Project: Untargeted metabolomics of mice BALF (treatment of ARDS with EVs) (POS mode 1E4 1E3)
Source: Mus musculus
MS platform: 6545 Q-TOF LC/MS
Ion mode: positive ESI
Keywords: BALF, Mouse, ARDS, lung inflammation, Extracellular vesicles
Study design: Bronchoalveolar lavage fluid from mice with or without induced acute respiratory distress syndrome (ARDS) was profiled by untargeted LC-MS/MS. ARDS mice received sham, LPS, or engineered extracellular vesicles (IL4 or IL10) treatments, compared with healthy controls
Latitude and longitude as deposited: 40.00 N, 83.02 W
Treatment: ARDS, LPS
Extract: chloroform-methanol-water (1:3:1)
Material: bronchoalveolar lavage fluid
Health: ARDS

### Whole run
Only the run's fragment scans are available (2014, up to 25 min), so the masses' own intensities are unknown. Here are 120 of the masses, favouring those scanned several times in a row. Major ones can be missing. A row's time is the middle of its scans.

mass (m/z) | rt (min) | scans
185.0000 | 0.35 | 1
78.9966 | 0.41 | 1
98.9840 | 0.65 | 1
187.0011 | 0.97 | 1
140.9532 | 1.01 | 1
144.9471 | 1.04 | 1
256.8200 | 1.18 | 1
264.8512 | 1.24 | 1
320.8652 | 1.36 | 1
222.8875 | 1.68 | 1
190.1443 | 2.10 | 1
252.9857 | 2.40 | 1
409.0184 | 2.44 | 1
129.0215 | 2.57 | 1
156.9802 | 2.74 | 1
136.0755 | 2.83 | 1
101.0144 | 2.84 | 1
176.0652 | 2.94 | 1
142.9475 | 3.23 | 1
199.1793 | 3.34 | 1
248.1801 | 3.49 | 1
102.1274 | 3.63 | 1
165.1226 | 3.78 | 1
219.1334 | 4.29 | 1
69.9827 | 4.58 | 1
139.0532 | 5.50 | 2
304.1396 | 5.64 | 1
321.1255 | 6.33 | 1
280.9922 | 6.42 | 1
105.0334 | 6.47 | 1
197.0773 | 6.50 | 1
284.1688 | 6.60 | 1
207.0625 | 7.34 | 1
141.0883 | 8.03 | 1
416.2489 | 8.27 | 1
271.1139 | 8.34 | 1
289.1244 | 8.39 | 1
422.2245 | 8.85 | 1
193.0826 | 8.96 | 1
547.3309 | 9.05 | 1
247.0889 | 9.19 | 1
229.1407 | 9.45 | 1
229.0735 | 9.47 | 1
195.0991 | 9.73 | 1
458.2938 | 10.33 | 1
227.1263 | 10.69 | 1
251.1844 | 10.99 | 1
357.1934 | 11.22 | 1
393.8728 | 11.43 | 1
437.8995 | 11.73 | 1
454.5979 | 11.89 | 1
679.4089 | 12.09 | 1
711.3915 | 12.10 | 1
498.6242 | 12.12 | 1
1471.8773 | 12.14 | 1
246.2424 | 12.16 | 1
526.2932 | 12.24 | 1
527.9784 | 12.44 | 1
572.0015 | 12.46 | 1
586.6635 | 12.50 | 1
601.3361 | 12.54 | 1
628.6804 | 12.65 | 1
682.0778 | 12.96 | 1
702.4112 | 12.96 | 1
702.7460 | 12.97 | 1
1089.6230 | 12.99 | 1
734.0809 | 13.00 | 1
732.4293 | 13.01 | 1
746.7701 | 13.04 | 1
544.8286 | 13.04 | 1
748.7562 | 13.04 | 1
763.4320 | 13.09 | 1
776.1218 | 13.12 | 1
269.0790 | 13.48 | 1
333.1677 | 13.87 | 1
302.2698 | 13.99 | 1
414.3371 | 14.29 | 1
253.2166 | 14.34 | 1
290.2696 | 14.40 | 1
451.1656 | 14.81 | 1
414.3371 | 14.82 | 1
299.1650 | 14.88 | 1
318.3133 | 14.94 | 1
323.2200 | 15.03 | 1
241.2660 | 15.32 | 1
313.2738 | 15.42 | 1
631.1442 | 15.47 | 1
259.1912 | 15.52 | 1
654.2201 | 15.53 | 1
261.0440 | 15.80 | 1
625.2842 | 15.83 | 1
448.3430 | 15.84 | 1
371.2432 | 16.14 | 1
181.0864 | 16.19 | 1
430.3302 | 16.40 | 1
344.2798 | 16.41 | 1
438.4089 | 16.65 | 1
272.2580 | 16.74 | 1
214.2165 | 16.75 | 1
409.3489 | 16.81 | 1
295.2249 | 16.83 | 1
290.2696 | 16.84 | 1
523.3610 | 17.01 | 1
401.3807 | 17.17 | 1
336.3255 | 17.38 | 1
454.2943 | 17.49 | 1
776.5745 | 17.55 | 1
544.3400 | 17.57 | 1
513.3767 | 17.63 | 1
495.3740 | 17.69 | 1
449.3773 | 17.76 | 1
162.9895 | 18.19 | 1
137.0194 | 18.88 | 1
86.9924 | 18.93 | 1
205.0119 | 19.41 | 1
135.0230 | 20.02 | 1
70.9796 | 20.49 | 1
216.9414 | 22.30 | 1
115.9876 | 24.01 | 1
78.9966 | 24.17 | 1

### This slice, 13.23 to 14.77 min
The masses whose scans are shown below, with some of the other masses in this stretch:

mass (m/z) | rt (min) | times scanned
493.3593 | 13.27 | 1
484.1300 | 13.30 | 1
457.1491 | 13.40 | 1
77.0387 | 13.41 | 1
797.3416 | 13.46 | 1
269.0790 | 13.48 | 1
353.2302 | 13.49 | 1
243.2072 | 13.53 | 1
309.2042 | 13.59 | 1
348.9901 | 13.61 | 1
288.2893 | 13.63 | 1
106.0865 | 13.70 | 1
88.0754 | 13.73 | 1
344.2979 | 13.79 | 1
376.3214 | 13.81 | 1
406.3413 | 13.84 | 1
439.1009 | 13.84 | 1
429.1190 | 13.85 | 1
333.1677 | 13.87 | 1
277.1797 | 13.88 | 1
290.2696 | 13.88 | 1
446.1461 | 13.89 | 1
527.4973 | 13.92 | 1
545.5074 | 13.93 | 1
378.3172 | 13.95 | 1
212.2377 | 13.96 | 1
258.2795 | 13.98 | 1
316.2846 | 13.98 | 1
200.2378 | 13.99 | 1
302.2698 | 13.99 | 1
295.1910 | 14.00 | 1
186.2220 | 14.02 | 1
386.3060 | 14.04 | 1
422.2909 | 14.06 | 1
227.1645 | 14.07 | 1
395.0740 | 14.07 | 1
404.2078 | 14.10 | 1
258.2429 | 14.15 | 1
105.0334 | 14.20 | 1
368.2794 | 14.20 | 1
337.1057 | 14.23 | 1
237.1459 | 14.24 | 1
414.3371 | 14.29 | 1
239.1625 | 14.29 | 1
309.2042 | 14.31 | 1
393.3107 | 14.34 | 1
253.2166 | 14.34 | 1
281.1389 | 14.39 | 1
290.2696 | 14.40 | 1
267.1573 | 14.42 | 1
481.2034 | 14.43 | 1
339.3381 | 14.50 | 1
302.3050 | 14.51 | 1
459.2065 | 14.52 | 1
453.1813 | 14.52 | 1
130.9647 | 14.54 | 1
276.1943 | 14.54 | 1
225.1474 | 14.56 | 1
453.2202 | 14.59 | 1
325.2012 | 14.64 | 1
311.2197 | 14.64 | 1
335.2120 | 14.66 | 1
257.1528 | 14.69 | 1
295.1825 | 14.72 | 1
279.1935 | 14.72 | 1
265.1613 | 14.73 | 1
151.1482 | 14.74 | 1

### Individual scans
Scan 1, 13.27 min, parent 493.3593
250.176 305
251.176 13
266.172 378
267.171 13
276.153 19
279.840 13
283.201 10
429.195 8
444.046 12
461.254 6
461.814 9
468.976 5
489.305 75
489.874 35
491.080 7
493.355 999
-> Tentative formulas, best first: C26H54O6P+ 0.08.

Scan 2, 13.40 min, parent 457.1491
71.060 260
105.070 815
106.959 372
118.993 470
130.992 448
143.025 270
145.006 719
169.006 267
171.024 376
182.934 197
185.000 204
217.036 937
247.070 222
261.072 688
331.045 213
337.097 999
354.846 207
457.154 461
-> No confident match or formula.

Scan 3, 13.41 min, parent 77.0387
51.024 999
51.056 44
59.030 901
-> Ion formula C6H5+; adduct and structure open. Possibly formed in the source. (p = 0.96).
Fragment ions: 51.024: C4H3+ (loss of C2H2)

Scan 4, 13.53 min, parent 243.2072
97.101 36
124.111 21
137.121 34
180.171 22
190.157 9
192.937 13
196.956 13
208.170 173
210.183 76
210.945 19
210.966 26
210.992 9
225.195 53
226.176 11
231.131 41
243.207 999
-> Tentative formulas, best first: C13H27N2O2+ 0.82. Top candidate: [M+H]+ of C13H26N2O2. Under C13H27N2O2+: assigned ions: 225.195 C13H25N2O+, 208.170 C13H22NO+, 190.157 C13H20N+, 124.111 C8H14N+, 97.101 C7H13+. Mass differences fit H2O to 225.195, H2O + NH3 to 208.170.

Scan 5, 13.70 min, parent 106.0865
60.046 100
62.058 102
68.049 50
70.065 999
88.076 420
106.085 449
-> Best structure, with high confidence: Diethanolamine, OCCNCCO (C4H11NO2, [M+H]+). (p = 0.93). Likely class: Organonitrogen compounds.
Fragment ions: 106.085: C4H12NO2+ precursor | 88.076: C4H10NO+ (loss of H2O) | 70.065: C4H8N+ (loss of 2 H2O)
Candidates for C4H11NO2 [M+H]+, with the chance of each: Diethanolamine, OCCNCCO, p=93% | something else, p=7%

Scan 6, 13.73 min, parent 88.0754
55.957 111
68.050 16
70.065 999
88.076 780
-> Elutes with scan 5, and the two masses fit one molecule, C4H11NO2, as [M+H]+ there and [M+H-H2O]+ here. That would make the ion C4H10NO+.
Fragment ions: 88.076: C4H10NO+ precursor | 70.065: C4H8N+ (loss of H2O)
Candidates for C4H9NO [M+H]+, with the chance of each: (1-methylaziridin-2-yl)methanol, CN1CC1CO, p=27% | 2-(1-Aziridinyl)ethanol, OCCN1CC1, p=13% | 2-(methylamino)prop-2-en-1-ol, C=C(CO)NC, p=7% | something else, p=53%

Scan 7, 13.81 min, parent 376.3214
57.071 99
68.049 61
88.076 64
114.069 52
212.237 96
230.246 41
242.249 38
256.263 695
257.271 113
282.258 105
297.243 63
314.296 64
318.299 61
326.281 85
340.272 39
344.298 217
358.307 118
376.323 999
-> Tentative composition C24H42NO2+. (p = 0.68).
Fragment ions: 376.323: C24H42NO2+ precursor | 358.307: C24H40NO+ (loss of H2O) | 326.281: C23H36N+ | 256.263: C16H34NO+ (loss of C8H8O) | 242.249: C15H32NO+ (loss of C9H10O) | 230.246: C14H32NO+ (loss of C10H10O) | 212.237: C14H30N+ (loss of C10H12O2) | 88.076: C4H10NO+ | 68.049: C4H6N+ | 57.071: C4H9+

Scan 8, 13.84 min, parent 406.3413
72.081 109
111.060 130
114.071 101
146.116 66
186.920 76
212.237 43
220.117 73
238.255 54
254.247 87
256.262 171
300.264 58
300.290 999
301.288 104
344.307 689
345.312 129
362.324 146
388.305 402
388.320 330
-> Tentative formulas, best first: C24H44N3O2+ 0.24.

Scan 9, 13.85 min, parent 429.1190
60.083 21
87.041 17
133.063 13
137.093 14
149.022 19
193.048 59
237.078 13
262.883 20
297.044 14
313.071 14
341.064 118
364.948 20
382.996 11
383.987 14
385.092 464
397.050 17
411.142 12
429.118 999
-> Ion formula C22H21O9+; adduct and structure open. This ion alone may not settle the call. (p = 0.90).
Fragment ions: 429.118: C22H21O9+ precursor | 385.092: C20H17O8+ (loss of C2H4O) | 341.064: C18H13O7+ (loss of C4H8O2) | 193.048: C10H9O4+ | 149.022: C8H5O3+

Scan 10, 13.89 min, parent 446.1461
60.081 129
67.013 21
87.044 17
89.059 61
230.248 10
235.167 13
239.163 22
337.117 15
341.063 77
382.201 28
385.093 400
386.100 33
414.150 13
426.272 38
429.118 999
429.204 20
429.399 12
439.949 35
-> C22H24NO9+; most likely C22H20O9 as [M+NH4]+. No structure assigned. (p = 0.88). Likely class: Carboxylic acids and derivatives.
Fragment ions: 429.118: C22H21O9+ (loss of NH3) | 385.093: C20H17O8+ (loss of C2H7NO) | 341.063: C18H13O7+ (loss of C4H11NO2) | 89.059: C4H9O2+
Candidates for C22H20O9 [M+NH4]+, with the chance of each: O=C1OCCOCCOC(=O)c2ccc(cc2)C(=O)OCCOC(=O)c2ccc1cc2, p=44% | O=C1OCCOCCOC(=O)c2cccc(c2)C(=O)OCCOC(=O)c2cccc1c2, p=25% | something else, p=31%

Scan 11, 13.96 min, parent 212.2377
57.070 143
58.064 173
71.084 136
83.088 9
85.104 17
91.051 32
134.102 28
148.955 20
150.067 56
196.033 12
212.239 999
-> C14H30N+; most likely C14H29N as [M+H]+. No structure assigned. (p = 0.96). Likely class: Organonitrogen compounds.
Fragment ions: 212.239: C14H30N+ precursor | 71.084: C5H11+ (loss of C9H19N) | 58.064: C3H8N+ (loss of C11H22) | 57.070: C4H9+ (loss of C10H21N)

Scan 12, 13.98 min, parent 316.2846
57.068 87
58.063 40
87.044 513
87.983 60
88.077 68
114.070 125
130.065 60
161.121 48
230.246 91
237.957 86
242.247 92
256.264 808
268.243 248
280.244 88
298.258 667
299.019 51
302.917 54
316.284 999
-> Tentative composition C18H38NO3+. This scan alone may not settle the call. (p = 0.88).
Fragment ions: 316.284: C18H38NO3+ precursor | 256.264: C16H34NO+ (loss of C2H4O2) | 242.247: C15H32NO+ (loss of C3H6O2) | 230.246: C14H32NO+ (loss of C4H6O2) | 88.077: C4H10NO+ | 87.044: C4H7O2+ | 57.068: C4H9+

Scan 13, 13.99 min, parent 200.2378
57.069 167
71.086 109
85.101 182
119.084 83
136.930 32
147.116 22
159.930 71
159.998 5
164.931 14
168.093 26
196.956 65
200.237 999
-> Ion formula C13H30N+; adduct and structure open. (p = 0.97). Likely class: Organonitrogen compounds.
Fragment ions: 200.237: C13H30N+ precursor | 85.101: C6H13+ (loss of C7H17N) | 71.086: C5H11+ (loss of C8H19N) | 57.069: C4H9+ (loss of C9H21N)

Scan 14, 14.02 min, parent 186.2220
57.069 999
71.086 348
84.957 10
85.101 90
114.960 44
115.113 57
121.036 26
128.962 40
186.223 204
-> Ion formula C12H28N+; adduct and structure open. (p = 1.00). Likely class: Organonitrogen compounds.
Fragment ions: 186.223: C12H28N+ precursor | 85.101: C6H13+ (loss of C6H15N) | 71.086: C5H11+ (loss of C7H17N) | 57.069: C4H9+ (loss of C8H19N)

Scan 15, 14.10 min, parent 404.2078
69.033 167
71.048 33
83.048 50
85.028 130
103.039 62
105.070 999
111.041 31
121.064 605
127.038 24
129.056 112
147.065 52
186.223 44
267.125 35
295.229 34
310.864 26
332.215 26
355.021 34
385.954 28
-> C22H30NO6+; most likely C22H26O6 as [M+NH4]+. No structure assigned. (p = 0.95).
Fragment ions: 147.065: C6H11O4+ | 129.056: C6H9O3+ | 121.064: C8H9O+ | 105.070: C8H9+ | 103.039: C4H7O3+ | 85.028: C4H5O2+ | 83.048: C5H7O+ | 69.033: C4H5O+
Candidates for C22H26O6 [M+NH4]+, with the chance of each: Cc1ccc(C2OC3COC(c4ccc(C)cc4)OC3C(C(O)CO)O2)cc1, p=28% | Cc1ccc(C2OCC(C(O)C(O)C3COC(c4ccc(C)cc4)O3)O2)cc1, p=9% | Cc1ccccc1C1OC2COC(c3ccccc3C)OC2C(C(O)CO)O1, p=4% | Cc1ccc(C2OCC(C3OC(c4ccc(C)cc4)OC3C(O)CO)O2)cc1, p=3% | something else, p=56%

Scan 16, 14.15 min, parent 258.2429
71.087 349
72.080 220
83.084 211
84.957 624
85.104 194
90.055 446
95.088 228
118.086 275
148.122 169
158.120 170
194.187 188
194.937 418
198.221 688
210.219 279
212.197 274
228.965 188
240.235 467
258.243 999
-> Tentative composition C15H32NO2+.

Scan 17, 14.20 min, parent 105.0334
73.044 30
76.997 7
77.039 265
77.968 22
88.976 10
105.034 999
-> Ion formula C7H5O+; adduct and structure open. (p = 0.91).
Fragment ions: 105.034: C7H5O+ precursor | 77.039: C6H5+ (loss of CO)
Candidates for C7H4O [M+H]+, with the chance of each: bicyclo[3.1.0]hexa-1,3,5-triene-2-carbaldehyde, O=Cc1ccc2cc1-2, p=7% | bicyclo[4.1.0]hepta-1,3,5-trien-7-one, O=c1c2ccccc12, p=4% | something else, p=89%

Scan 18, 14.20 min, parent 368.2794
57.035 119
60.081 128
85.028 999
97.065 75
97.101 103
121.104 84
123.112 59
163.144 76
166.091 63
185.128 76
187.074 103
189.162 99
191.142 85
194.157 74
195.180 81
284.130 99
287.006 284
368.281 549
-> acylcarnitine; CAR 14:2; C21H37NO4; [M+H]+.
Fragment ions: 368.281: C21H38NO4+ precursor | 191.142: C13H19O+ (loss of C8H19NO3) | 189.162: C14H21+ (loss of C7H17NO4) | 187.074: C12H11O2+ | 97.101: C7H13+ | 97.065: C6H9O+ | 85.028: C4H5O2+ | 60.081: C3H10N+ | 57.035: C3H5O+

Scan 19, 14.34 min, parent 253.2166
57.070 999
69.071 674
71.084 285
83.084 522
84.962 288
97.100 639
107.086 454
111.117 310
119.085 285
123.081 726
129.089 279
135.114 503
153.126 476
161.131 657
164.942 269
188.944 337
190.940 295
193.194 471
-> Ion formula C16H29O2+; adduct and structure open. (p = 0.91).
Fragment ions: 193.194: C14H25+ (loss of C2H4O2) | 153.126: C10H17O+ (loss of C6H12O) | 129.089: C7H13O2+ (loss of C9H16) | 123.081: C8H11O+ (loss of C8H18O) | 119.085: C9H11+ | 111.117: C8H15+ (loss of C8H14O2) | 107.086: C8H11+ (loss of C8H18O2) | 97.100: C7H13+ (loss of C9H16O2) | 83.084: C6H11+ (loss of C10H18O2) | 71.084: C5H11+ (loss of C11H18O2) | 69.071: C5H9+ (loss of C11H20O2) | 57.070: C4H9+ (loss of C12H20O2)

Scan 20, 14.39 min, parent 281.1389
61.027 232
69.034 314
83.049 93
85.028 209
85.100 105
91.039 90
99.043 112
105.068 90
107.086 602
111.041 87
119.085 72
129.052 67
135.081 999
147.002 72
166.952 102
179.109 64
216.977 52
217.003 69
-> Ion formula C15H21O5+; adduct and structure open. (p = 1.00).
Fragment ions: 135.081: C9H11O+ (loss of C6H10O4) | 129.052: C6H9O3+ (loss of C9H12O2) | 119.085: C9H11+ (loss of C6H10O5) | 107.086: C8H11+ (loss of C7H10O5) | 105.068: C8H9+ (loss of C7H12O5) | 99.043: C5H7O2+ (loss of C10H14O3) | 91.039: C3H7O3+ (loss of C12H14O2) | 85.100: C6H13+ (loss of C9H8O5) | 85.028: C4H5O2+ (loss of C11H16O3) | 83.049: C5H7O+ (loss of C10H14O4) | 69.034: C4H5O+ | 61.027: C2H5O2+
Candidates for C15H22O6 [M+H-H2O]+, with the chance of each: Cc1ccc(C2OC(CO)C(O)C(C(O)CO)O2)cc1C, p=18% | Cc1ccc(C2OCC(O)C(C(O)C(O)CO)O2)cc1C, p=8% | something else, p=74%

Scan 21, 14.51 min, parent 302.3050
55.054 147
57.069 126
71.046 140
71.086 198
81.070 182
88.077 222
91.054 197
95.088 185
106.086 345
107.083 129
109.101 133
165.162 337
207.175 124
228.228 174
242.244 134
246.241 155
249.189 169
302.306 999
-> Tentative composition C18H40NO2+.

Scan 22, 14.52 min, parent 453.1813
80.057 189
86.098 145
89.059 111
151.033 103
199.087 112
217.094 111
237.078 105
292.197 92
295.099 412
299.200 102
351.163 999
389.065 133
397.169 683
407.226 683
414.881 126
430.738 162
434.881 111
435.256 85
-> No confident match or formula.

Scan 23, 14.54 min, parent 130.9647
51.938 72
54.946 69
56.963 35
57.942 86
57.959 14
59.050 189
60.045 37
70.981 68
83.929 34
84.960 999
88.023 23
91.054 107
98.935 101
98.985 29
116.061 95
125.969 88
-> Reads as inorganic or metal-containing ion. (p = 0.80)

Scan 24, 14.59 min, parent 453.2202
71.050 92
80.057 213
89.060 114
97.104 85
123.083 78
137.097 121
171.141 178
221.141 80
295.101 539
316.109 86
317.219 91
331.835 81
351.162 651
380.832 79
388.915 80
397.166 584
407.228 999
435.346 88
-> Unknown.

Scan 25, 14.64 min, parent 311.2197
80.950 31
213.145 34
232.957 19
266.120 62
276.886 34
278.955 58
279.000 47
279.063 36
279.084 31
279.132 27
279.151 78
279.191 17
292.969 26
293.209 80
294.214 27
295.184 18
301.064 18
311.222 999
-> Mass differences fit H2O to 293.209, CH4O to 279.191.

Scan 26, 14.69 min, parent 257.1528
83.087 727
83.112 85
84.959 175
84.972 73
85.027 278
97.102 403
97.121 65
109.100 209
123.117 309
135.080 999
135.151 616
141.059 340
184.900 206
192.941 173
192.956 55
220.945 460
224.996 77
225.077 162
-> Tentatively Xylenol, Cc1cc(Cc2cc(C)c(O)c(C)c2)cc(C)c1O or a related isomer (C17H20O2, [M+H]+). (p = 0.55).
Fragment ions: 135.080: C9H11O+ (loss of C8H10O) | 123.117: C9H15+ (loss of C8H6O2) | 109.100: C8H13+ (loss of C9H8O2) | 97.102: C7H13+ (loss of C10H8O2) | 85.027: C4H5O2+ (loss of C13H16) | 83.087: C6H11+ (loss of C11H10O2)
Candidates for C17H20O2 [M+H]+, with the chance of each: Xylenol, Cc1cc(Cc2cc(C)c(O)c(C)c2)cc(C)c1O, p=33% | something else, p=67%

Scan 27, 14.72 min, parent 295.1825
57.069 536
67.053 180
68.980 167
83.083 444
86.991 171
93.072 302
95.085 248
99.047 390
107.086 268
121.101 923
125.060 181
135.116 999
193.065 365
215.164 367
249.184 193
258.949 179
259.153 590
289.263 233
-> Tentative composition C19H23N2O+. This scan alone may not settle the call. (p = 0.58).
Fragment ions: 193.065: C14H9O+ (loss of C5H14N2) | 135.116: C10H15+ (loss of C9H8N2O) | 121.101: C9H13+ (loss of C10H10N2O) | 107.086: C8H11+ (loss of C11H12N2O) | 95.085: C7H11+ | 83.083: C6H11+ | 67.053: C5H7+ | 57.069: C4H9+

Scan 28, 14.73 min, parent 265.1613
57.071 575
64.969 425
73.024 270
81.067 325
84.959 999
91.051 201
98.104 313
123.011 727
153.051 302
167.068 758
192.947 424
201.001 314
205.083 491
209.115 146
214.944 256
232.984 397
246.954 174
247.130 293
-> Tentative composition C12H25O6+. This scan alone may not settle the call. Much of the strong signal is not assigned to this ion.

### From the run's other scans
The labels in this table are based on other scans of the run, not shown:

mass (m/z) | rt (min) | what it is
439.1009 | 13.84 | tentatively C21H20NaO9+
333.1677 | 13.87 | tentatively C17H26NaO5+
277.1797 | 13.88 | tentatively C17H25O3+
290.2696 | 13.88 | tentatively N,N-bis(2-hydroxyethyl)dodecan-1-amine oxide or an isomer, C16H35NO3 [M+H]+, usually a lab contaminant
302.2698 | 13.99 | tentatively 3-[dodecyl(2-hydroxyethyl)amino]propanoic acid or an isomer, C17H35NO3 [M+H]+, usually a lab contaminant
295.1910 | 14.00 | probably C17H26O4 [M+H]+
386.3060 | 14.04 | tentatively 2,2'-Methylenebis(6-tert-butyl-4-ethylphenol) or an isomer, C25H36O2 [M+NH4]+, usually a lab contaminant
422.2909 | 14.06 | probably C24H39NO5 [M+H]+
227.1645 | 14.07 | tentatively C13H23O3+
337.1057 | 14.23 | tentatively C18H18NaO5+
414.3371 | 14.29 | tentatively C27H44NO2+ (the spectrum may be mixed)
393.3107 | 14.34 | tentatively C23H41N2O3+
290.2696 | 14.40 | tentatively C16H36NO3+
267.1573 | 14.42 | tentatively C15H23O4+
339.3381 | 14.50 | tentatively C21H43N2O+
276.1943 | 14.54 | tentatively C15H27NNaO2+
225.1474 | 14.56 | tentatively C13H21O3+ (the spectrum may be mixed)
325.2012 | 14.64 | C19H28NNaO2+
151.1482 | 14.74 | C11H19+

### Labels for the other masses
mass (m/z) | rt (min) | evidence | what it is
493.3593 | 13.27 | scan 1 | unknown
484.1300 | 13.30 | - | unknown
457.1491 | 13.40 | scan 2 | unknown
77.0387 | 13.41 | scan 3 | probably C6H5+
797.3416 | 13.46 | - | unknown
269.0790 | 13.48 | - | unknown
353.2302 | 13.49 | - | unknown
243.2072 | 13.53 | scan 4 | unknown
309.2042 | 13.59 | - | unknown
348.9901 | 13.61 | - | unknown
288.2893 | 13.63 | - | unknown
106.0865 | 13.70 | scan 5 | Diethanolamine, C4H11NO2 [M+H]+, usually a lab contaminant
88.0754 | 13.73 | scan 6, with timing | probably [M+H-H2O]+ of the molecule that gives 106.0865 (Diethanolamine), usually a lab contaminant
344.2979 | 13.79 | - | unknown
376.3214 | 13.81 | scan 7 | tentatively C24H42NO2+
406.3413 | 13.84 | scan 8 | unknown
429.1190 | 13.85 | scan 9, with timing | probably [M+H]+ of the molecule that gives 446.1461 (C22H20O9)
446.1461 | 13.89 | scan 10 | probably C22H20O9 [M+NH4]+
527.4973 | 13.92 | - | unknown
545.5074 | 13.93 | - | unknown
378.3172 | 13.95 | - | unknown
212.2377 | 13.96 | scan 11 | probably C14H29N [M+H]+
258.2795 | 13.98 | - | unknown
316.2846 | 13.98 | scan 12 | tentatively C18H38NO3+
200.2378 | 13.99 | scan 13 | C13H30N+
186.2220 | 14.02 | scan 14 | C12H28N+
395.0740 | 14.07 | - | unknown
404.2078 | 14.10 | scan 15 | probably C22H26O6 [M+NH4]+
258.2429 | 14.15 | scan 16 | tentatively C15H32NO2+
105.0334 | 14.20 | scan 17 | C7H5O+
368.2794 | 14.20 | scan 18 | CAR 14:2, C21H37NO4 [M+H]+
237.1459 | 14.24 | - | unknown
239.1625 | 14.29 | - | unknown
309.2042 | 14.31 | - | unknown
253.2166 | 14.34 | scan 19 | C16H29O2+
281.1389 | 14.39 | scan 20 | C15H21O5+
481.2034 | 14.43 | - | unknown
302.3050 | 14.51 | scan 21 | tentatively C18H40NO2+
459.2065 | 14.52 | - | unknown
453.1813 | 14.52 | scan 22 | unknown
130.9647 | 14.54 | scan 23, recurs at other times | probably an inorganic or metal-containing ion (perhaps background, or a peak's tail)
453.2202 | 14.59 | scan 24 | unknown
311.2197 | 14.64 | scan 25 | unknown
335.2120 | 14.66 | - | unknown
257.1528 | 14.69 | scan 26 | tentatively Xylenol or an isomer, C17H20O2 [M+H]+, usually a lab contaminant
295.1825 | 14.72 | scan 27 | tentatively C19H23N2O+
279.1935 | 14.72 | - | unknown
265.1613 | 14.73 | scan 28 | tentatively C12H25O6+ (the spectrum may be mixed)

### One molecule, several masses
- At 13.70 min, 2 masses probably come from one molecule, Diethanolamine (C4H11NO2), usually a lab contaminant: 106.0865 [M+H]+ and 88.0754 [M+H-H2O]+.
- At 13.89 min, 2 masses probably come from one molecule, C22H20O9: 446.1461 [M+NH4]+ and 429.1190 [M+H]+.